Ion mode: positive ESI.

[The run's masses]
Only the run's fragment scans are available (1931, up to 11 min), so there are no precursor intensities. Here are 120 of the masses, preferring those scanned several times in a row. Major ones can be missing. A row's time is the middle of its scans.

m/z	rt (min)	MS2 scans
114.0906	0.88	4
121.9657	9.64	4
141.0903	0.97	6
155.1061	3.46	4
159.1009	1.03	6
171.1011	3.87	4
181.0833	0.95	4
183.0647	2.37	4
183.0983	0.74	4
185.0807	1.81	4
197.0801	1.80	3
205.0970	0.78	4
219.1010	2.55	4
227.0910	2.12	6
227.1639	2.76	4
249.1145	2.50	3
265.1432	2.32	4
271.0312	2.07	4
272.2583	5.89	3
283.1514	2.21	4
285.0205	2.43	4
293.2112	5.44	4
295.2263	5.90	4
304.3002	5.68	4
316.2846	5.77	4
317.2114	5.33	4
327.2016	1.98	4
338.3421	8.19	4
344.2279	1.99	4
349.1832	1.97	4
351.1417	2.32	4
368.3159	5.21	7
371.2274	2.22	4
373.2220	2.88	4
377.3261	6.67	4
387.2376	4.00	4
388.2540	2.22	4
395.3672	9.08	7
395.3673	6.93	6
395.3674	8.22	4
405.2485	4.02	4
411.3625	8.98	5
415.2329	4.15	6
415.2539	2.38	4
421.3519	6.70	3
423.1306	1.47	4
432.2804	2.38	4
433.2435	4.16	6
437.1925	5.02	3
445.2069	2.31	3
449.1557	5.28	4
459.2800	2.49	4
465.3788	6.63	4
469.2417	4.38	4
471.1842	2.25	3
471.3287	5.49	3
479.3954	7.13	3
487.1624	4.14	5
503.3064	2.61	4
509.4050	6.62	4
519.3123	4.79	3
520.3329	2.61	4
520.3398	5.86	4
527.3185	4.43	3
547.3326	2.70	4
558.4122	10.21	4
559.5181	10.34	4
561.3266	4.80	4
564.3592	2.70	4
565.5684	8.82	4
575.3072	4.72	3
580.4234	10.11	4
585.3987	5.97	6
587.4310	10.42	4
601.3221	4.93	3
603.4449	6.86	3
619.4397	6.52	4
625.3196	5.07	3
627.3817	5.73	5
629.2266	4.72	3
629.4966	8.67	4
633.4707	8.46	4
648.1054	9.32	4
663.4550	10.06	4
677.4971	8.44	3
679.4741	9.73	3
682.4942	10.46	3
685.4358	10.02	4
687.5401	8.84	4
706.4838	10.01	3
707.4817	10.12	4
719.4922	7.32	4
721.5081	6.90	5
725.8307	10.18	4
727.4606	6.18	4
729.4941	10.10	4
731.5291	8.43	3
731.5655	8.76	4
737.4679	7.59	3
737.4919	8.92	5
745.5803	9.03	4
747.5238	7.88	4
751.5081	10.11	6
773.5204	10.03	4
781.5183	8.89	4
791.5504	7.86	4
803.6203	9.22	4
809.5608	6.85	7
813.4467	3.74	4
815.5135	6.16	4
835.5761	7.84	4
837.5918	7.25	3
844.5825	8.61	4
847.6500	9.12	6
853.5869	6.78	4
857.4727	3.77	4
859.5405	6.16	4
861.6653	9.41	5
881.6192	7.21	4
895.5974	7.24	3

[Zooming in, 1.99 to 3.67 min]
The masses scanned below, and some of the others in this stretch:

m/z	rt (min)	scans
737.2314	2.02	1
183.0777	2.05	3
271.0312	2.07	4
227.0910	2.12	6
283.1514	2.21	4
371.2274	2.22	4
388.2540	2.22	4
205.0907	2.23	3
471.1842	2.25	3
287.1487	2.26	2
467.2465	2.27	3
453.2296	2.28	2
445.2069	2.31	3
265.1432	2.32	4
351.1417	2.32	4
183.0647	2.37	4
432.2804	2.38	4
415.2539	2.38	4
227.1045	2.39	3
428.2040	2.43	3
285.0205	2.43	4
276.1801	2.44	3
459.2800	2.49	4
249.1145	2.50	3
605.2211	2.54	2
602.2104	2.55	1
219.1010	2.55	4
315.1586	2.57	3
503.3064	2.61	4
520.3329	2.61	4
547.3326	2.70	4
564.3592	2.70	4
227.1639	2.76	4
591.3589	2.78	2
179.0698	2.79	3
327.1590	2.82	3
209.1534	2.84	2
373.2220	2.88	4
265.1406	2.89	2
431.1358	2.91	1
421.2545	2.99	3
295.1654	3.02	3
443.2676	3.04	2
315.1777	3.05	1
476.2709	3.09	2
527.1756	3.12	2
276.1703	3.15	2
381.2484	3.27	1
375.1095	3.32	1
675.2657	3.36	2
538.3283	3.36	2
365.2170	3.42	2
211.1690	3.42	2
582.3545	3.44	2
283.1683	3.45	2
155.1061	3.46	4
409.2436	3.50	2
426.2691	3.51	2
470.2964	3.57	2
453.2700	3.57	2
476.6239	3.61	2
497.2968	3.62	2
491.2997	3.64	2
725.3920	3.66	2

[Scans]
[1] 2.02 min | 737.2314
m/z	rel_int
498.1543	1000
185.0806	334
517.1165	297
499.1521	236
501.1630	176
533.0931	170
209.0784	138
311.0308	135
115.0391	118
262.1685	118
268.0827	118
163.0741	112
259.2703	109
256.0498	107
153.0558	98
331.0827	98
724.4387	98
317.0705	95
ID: Small ions: 115.0391 C5H7O3+. No confident formula. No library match.

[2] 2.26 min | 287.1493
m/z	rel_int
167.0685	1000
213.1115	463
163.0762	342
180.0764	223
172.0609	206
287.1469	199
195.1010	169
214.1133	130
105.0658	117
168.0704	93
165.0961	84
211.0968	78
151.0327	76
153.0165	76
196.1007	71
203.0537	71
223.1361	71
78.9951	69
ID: Tentative composition C14H23O6+. This scan alone may not settle the call. Much of the strong signal is not assigned to this ion.

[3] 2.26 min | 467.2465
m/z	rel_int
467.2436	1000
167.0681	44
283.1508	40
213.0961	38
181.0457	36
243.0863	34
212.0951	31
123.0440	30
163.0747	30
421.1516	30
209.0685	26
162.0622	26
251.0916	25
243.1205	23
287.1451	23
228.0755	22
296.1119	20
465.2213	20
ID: Tentative composition C19H40NaO11+. Another ion of the same compound would help confirm this.

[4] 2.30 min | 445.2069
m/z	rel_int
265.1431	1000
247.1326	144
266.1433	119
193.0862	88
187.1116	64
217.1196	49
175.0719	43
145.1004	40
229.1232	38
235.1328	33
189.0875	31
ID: [M+H]+ of C21H32O10; a weak lead is dihydrophaseic acid 4-O-glucoside, CC(C=CC1(O)C2(C)COC1(C)CC(OC1OC(CO)C(O)C(O)C1O)C2)=CC(=O)O or something close to it. Likely class: Prenol lipids.
Peaks: 145.1004: C11H13+ | 187.1116: C13H15O+ | 247.1326: C15H19O3+ (loss of C6H14O7) | 265.1431: C15H21O4+ (loss of C6H12O6)

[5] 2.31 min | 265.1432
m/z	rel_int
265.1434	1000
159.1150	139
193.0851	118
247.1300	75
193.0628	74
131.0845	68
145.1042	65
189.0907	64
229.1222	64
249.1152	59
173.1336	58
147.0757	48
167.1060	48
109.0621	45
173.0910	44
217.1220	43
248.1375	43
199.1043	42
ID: Ion formula C15H21O4+; adduct and structure open.

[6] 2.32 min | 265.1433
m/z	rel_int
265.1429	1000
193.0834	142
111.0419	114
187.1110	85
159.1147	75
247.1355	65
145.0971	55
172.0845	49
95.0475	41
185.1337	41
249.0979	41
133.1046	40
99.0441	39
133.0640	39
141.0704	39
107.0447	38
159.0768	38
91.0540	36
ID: Ion formula C15H21O4+; adduct and structure open.

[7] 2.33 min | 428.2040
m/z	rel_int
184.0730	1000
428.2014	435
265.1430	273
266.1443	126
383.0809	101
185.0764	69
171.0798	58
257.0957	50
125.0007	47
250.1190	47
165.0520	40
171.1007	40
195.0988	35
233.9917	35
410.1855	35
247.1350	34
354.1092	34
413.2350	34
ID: A weak lead: LPC 9:1;O2, C17H34NO9P, [M+H]+. This scan alone may not settle the call.
Peaks: 171.0798: C12H11O+ | 184.0730: C5H15NO4P+ | 250.1190: C10H21NO4P+ (loss of C7H14O5) | 265.1430: C15H21O4+ | 428.2014: C17H35NO9P+ (precursor)

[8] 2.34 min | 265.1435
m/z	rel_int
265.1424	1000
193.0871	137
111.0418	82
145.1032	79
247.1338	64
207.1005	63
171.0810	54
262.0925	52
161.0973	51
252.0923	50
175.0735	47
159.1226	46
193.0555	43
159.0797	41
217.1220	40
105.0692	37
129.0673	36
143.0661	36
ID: Ion formula C15H21O4+; adduct and structure open.

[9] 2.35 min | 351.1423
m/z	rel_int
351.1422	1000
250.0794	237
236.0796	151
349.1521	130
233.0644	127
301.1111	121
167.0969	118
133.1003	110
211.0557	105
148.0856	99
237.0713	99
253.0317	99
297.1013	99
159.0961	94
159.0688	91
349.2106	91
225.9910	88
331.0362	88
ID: Small ions: 148.0856 C8H10N3+, 133.1003 C10H13+. No confident formula. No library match.

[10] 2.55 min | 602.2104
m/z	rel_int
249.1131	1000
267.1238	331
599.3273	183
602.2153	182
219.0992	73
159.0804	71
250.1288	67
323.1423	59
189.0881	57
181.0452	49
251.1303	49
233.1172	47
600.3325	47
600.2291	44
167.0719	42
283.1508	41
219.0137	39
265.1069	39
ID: Ranked ion formulas (unconfirmed): C25H37N3O12P+ 0.16. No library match.

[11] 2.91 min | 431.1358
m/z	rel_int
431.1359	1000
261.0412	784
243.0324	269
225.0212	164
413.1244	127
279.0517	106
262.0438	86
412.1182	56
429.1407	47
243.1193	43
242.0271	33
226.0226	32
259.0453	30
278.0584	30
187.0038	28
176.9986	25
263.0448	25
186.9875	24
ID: Reads as iron adduct ion (FeC18H31O8+).

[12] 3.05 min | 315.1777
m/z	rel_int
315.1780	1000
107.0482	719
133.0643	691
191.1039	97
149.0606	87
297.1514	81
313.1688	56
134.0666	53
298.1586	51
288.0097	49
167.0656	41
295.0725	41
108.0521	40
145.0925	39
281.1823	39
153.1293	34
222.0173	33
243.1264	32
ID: No confident formula. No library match.

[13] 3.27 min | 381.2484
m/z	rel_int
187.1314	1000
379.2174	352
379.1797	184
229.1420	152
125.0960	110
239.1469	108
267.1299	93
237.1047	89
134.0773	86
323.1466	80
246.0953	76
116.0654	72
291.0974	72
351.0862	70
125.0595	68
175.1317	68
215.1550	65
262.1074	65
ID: Small ions: 125.0960 C8H13O+, 125.0595 C7H9O2+. No confident formula. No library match.

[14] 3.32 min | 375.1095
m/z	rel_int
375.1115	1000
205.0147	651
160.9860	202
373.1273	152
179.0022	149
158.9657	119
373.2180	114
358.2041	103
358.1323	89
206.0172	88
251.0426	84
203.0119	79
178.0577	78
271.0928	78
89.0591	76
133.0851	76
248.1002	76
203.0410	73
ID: Small ions: 89.0591 C4H9O2+. No confident formula. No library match.

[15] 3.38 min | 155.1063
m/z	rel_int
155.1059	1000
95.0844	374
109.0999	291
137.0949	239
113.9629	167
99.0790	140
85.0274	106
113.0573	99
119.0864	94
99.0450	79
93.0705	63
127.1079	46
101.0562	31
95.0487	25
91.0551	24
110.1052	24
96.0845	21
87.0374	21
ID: Tentative composition C9H15O2+. This scan alone may not settle the call.
Peaks: 85.0274: C4H5O2+ (loss of C5H10) | 93.0705: C7H9+ (loss of C2H6O2) | 95.0487: C6H7O+ (loss of C3H8O) | 95.0844: C7H11+ (loss of C2H4O2) | 109.0999: C8H13+ (loss of CH2O2) | 137.0949: C9H13O+ (loss of H2O) | 155.1059: C9H15O2+ (precursor)

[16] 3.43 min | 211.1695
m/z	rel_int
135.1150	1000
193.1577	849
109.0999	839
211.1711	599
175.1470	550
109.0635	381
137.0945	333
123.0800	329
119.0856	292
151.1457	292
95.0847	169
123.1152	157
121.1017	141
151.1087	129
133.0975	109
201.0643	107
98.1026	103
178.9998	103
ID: Precursor loses H2O to 193.1577, 2 H2O to 175.1470. Small ions: 123.0800 C8H11O+, 95.0847 C7H11+. No confident formula. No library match.

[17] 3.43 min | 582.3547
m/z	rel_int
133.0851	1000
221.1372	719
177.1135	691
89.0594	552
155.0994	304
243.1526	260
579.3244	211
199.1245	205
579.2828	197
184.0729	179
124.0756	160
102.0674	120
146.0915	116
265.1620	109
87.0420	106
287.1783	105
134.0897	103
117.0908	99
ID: Small ions: 146.0915 C5H12N3O2+, 124.0756 C7H10NO+, 117.0908 C6H13O2+, 89.0594 C4H9O2+. Often a marker: 89.0594 (polyethylene glycol unit); isomers are possible. No confident formula. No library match.

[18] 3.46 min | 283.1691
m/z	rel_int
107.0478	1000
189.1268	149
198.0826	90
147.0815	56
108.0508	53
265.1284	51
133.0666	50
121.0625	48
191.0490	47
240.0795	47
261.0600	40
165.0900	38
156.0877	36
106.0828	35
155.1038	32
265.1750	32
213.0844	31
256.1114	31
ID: Ion formula C19H23O2+; adduct and structure open. This scan alone may not settle the call.
Peaks: 107.0478: C7H7O+ (loss of C12H16O) | 189.1268: C13H17O+ (loss of C6H6O)

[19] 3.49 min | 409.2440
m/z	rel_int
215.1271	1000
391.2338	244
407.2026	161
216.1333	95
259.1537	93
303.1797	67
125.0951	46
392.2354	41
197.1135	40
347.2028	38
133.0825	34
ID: Tentative composition C19H37O9+. This scan alone may not settle the call.
Peaks: 125.0951: C8H13O+ | 215.1271: C11H19O4+ (loss of C8H18O5) | 259.1537: C13H23O5+ (loss of C6H14O4) | 303.1797: C15H27O6+ (loss of C4H10O3)
Candidates for C19H36O9 [M+H]+, with the chance of each: C#CCOCCOCCOCCOCCOCCOCCOCCOCCO (0.24) | CC(C)=CC(=O)OCCOCCOCCOCCOCCOCCOCCO (0.03) | not listed (0.73)

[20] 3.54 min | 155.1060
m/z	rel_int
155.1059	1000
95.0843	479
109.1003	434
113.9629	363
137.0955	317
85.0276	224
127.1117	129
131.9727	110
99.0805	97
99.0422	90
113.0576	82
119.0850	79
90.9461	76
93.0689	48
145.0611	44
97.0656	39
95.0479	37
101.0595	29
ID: Ion formula C9H15O2+; adduct and structure open. This scan alone may not settle the call.
Peaks: 85.0276: C4H5O2+ (loss of C5H10) | 93.0689: C7H9+ (loss of C2H6O2) | 95.0479: C6H7O+ (loss of C3H8O) | 95.0843: C7H11+ (loss of C2H4O2) | 99.0805: C6H11O+ (loss of C3H4O) | 101.0595: C5H9O2+ (loss of C4H6) | 109.1003: C8H13+ (loss of CH2O2) | 119.0850: C9H11+ (loss of 2 H2O) | 127.1117: C8H15O+ (loss of CO) | 137.0955: C9H13O+ (loss of H2O) | 155.1059: C9H15O2+ (precursor)
Candidates for C9H14O2 [M+H]+, with the chance of each: 5-pentyl-3H-furan-2-one, CCCCCC1=CCC(=O)O1 (0.11) | Octahydrocoumarin, trans-(-)-, O=C1CCC2CCCCC2O1 (0.06) | not listed (0.83)

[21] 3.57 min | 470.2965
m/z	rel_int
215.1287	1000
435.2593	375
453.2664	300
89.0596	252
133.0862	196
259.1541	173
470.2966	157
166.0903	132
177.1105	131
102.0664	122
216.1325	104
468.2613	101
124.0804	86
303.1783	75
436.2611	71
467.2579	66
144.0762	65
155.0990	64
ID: Ion formula C21H44NO10+; adduct and structure open. This scan alone may not settle the call.
Peaks: 89.0596: C4H9O2+ | 133.0862: C6H13O3+ | 177.1105: C8H17O4+ | 215.1287: C14H17NO+• | 435.2593: C21H39O9+ (loss of H2O + NH3) | 453.2664: C21H41O10+ (loss of NH3) | 470.2966: C21H44NO10+ (precursor)

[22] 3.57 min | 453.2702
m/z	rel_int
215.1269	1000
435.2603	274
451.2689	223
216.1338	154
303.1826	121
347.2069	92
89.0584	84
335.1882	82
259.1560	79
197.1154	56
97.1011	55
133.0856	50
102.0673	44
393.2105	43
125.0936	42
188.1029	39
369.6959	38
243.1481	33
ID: C21H41O10+; most likely C21H40O10 as [M+H]+. No structure assigned. This scan alone may not settle the call.
Peaks: 89.0584: C4H9O2+ | 97.1011: C7H13+ | 133.0856: C6H13O3+ | 215.1269: C11H19O4+ | 393.2105: C18H33O9+ (loss of C3H8O)
Candidates for C21H40O10 [M+H]+, with the chance of each: O=C(O)CCCCCCCC(=O)OCCOCCOCCOCCOCCOCCO (in silico) (0.15) | not listed (0.85)

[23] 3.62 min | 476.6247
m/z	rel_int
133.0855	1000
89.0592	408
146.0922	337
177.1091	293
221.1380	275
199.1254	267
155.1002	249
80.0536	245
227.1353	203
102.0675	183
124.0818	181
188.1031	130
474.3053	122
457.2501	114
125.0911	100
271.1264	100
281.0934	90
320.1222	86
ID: Small ions: 133.0855 C6H13O3+, 89.0592 C4H9O2+. Often a marker: 133.0855 (polyethylene glycol unit), 89.0592 (polyethylene glycol unit); isomers are possible. No confident formula. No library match.

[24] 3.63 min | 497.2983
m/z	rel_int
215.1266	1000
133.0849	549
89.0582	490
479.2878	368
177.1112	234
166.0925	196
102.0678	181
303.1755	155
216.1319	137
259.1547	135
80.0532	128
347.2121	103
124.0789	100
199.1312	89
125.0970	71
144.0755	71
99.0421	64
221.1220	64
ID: Tentative composition C23H45O11+. This scan alone may not settle the call.
Peaks: 133.0849: C6H13O3+ | 177.1112: C8H17O4+ | 199.1312: C11H19O3+ | 215.1266: C11H19O4+
Candidates for C23H44O11 [M+H]+, with the chance of each: C#CCOCCOCCOCCOCCOCCOCCOCCOCCOCCOCCO (0.13) | not listed (0.87)

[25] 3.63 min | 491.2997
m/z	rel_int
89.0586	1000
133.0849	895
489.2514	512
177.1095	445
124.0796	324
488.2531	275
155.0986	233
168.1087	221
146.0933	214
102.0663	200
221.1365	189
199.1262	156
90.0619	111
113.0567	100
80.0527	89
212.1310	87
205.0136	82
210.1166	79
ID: Tentative composition C28H43O7+.

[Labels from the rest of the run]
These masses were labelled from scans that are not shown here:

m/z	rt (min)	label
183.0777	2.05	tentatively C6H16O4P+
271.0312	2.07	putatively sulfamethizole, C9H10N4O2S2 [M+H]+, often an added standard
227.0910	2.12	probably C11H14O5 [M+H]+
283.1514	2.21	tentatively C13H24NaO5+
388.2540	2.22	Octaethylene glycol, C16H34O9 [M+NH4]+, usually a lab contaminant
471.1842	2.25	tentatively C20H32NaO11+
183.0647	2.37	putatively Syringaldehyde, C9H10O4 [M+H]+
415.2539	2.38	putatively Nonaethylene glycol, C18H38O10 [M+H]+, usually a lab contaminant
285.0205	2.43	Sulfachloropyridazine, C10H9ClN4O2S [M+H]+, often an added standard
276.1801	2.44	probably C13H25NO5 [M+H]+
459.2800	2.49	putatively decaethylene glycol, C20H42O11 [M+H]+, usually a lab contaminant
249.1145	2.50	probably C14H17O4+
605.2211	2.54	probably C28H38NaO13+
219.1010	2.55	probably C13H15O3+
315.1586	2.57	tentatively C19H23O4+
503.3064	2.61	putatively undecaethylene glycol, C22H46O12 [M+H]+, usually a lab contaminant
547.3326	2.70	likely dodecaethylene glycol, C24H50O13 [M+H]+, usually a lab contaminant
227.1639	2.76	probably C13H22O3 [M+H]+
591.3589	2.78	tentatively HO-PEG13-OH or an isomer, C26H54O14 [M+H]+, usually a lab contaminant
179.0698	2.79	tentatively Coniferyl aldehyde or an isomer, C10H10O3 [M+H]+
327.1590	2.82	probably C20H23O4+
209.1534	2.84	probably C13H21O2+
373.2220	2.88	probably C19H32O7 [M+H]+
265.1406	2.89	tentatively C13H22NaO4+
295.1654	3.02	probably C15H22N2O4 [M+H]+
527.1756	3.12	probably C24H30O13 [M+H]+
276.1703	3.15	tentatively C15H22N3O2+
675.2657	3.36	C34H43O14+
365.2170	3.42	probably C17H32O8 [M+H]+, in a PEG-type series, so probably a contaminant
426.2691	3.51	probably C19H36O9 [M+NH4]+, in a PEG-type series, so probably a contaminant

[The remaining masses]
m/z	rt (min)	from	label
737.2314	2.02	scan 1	no label
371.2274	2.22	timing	probably [M+H]+ of the molecule that gives 388.2540 (Octaethylene glycol), usually a lab contaminant
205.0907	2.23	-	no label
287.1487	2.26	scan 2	tentatively C14H23O6+ (the spectrum may be mixed)
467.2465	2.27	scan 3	tentatively C19H40NaO11+
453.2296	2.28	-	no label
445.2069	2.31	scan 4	tentatively dihydrophaseic acid 4-O-glucoside or an isomer, C21H32O10 [M+H]+
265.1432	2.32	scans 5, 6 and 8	probably C15H21O4+
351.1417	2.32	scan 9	no label
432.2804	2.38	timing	probably [M+NH4]+ of the molecule that gives 415.2539 (putatively Nonaethylene glycol), usually a lab contaminant
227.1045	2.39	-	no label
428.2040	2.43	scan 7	tentatively LPC 9:1;O2, C17H34NO9P [M+H]+
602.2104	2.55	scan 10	no label
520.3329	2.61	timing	probably [M+NH4]+ of the molecule that gives 503.3064 (putatively undecaethylene glycol), usually a lab contaminant
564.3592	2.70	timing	probably [M+NH4]+ of the molecule that gives 547.3326 (likely dodecaethylene glycol), usually a lab contaminant
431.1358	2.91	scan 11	probably an iron adduct ion
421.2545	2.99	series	likely an ethoxylated polymer, one of a series 44.026 Da apart in neutral mass
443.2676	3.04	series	likely an ethoxylated polymer, one of a series 44.026 Da apart in neutral mass
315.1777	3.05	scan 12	no label
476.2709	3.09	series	likely an ethoxylated polymer, one of a series 44.026 Da apart in neutral mass
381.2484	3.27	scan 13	no label
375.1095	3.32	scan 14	no label
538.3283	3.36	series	likely an ethoxylated polymer, one of a series 44.026 Da apart in neutral mass
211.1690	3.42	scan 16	no label
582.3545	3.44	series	likely an ethoxylated polymer, one of a series 44.026 Da apart in neutral mass
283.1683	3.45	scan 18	probably C19H23O2+
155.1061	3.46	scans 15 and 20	tentatively C9H15O2+
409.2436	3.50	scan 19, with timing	probably [M+H]+ of the molecule that gives 426.2691 (C19H36O9), in a PEG-type series, so probably a contaminant
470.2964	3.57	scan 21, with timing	probably [M+NH4]+ of the molecule that gives 453.2700 (C21H40O10), in a PEG-type series, so probably a contaminant
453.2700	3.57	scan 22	probably C21H40O10 [M+H]+, in a PEG-type series, so probably a contaminant
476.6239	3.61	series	likely an ethoxylated polymer, one of a series 44.026 Da apart in neutral mass
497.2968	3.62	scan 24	tentatively C23H45O11+, in a PEG-type series, so probably a contaminant
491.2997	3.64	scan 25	tentatively C28H43O7+, in a PEG-type series, so probably a contaminant
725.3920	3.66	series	likely an ethoxylated polymer, one of a series 44.026 Da apart in neutral mass

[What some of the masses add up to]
- At 2.22 min, 2 masses probably come from one molecule, Octaethylene glycol (C16H34O9), usually a lab contaminant: 388.2540 [M+NH4]+ and 371.2274 [M+H]+.
- At 2.38 min, 2 masses probably come from one molecule, putatively Nonaethylene glycol (C18H38O10), usually a lab contaminant: 415.2539 [M+H]+ and 432.2804 [M+NH4]+.
- At 2.61 min, 2 masses probably come from one molecule, putatively undecaethylene glycol (C22H46O12), usually a lab contaminant: 503.3064 [M+H]+ and 520.3329 [M+NH4]+.
- At 2.70 min, 2 masses probably come from one molecule, likely dodecaethylene glycol (C24H50O13), usually a lab contaminant: 547.3326 [M+H]+ and 564.3592 [M+NH4]+.
- At 3.51 min, 2 masses probably come from one molecule, C19H36O9, in a PEG-type series, so probably a contaminant: 426.2691 [M+NH4]+ and 409.2436 [M+H]+.
- At 3.57 min, 2 masses probably come from one molecule, C21H40O10, in a PEG-type series, so probably a contaminant: 453.2700 [M+H]+ and 470.2964 [M+NH4]+.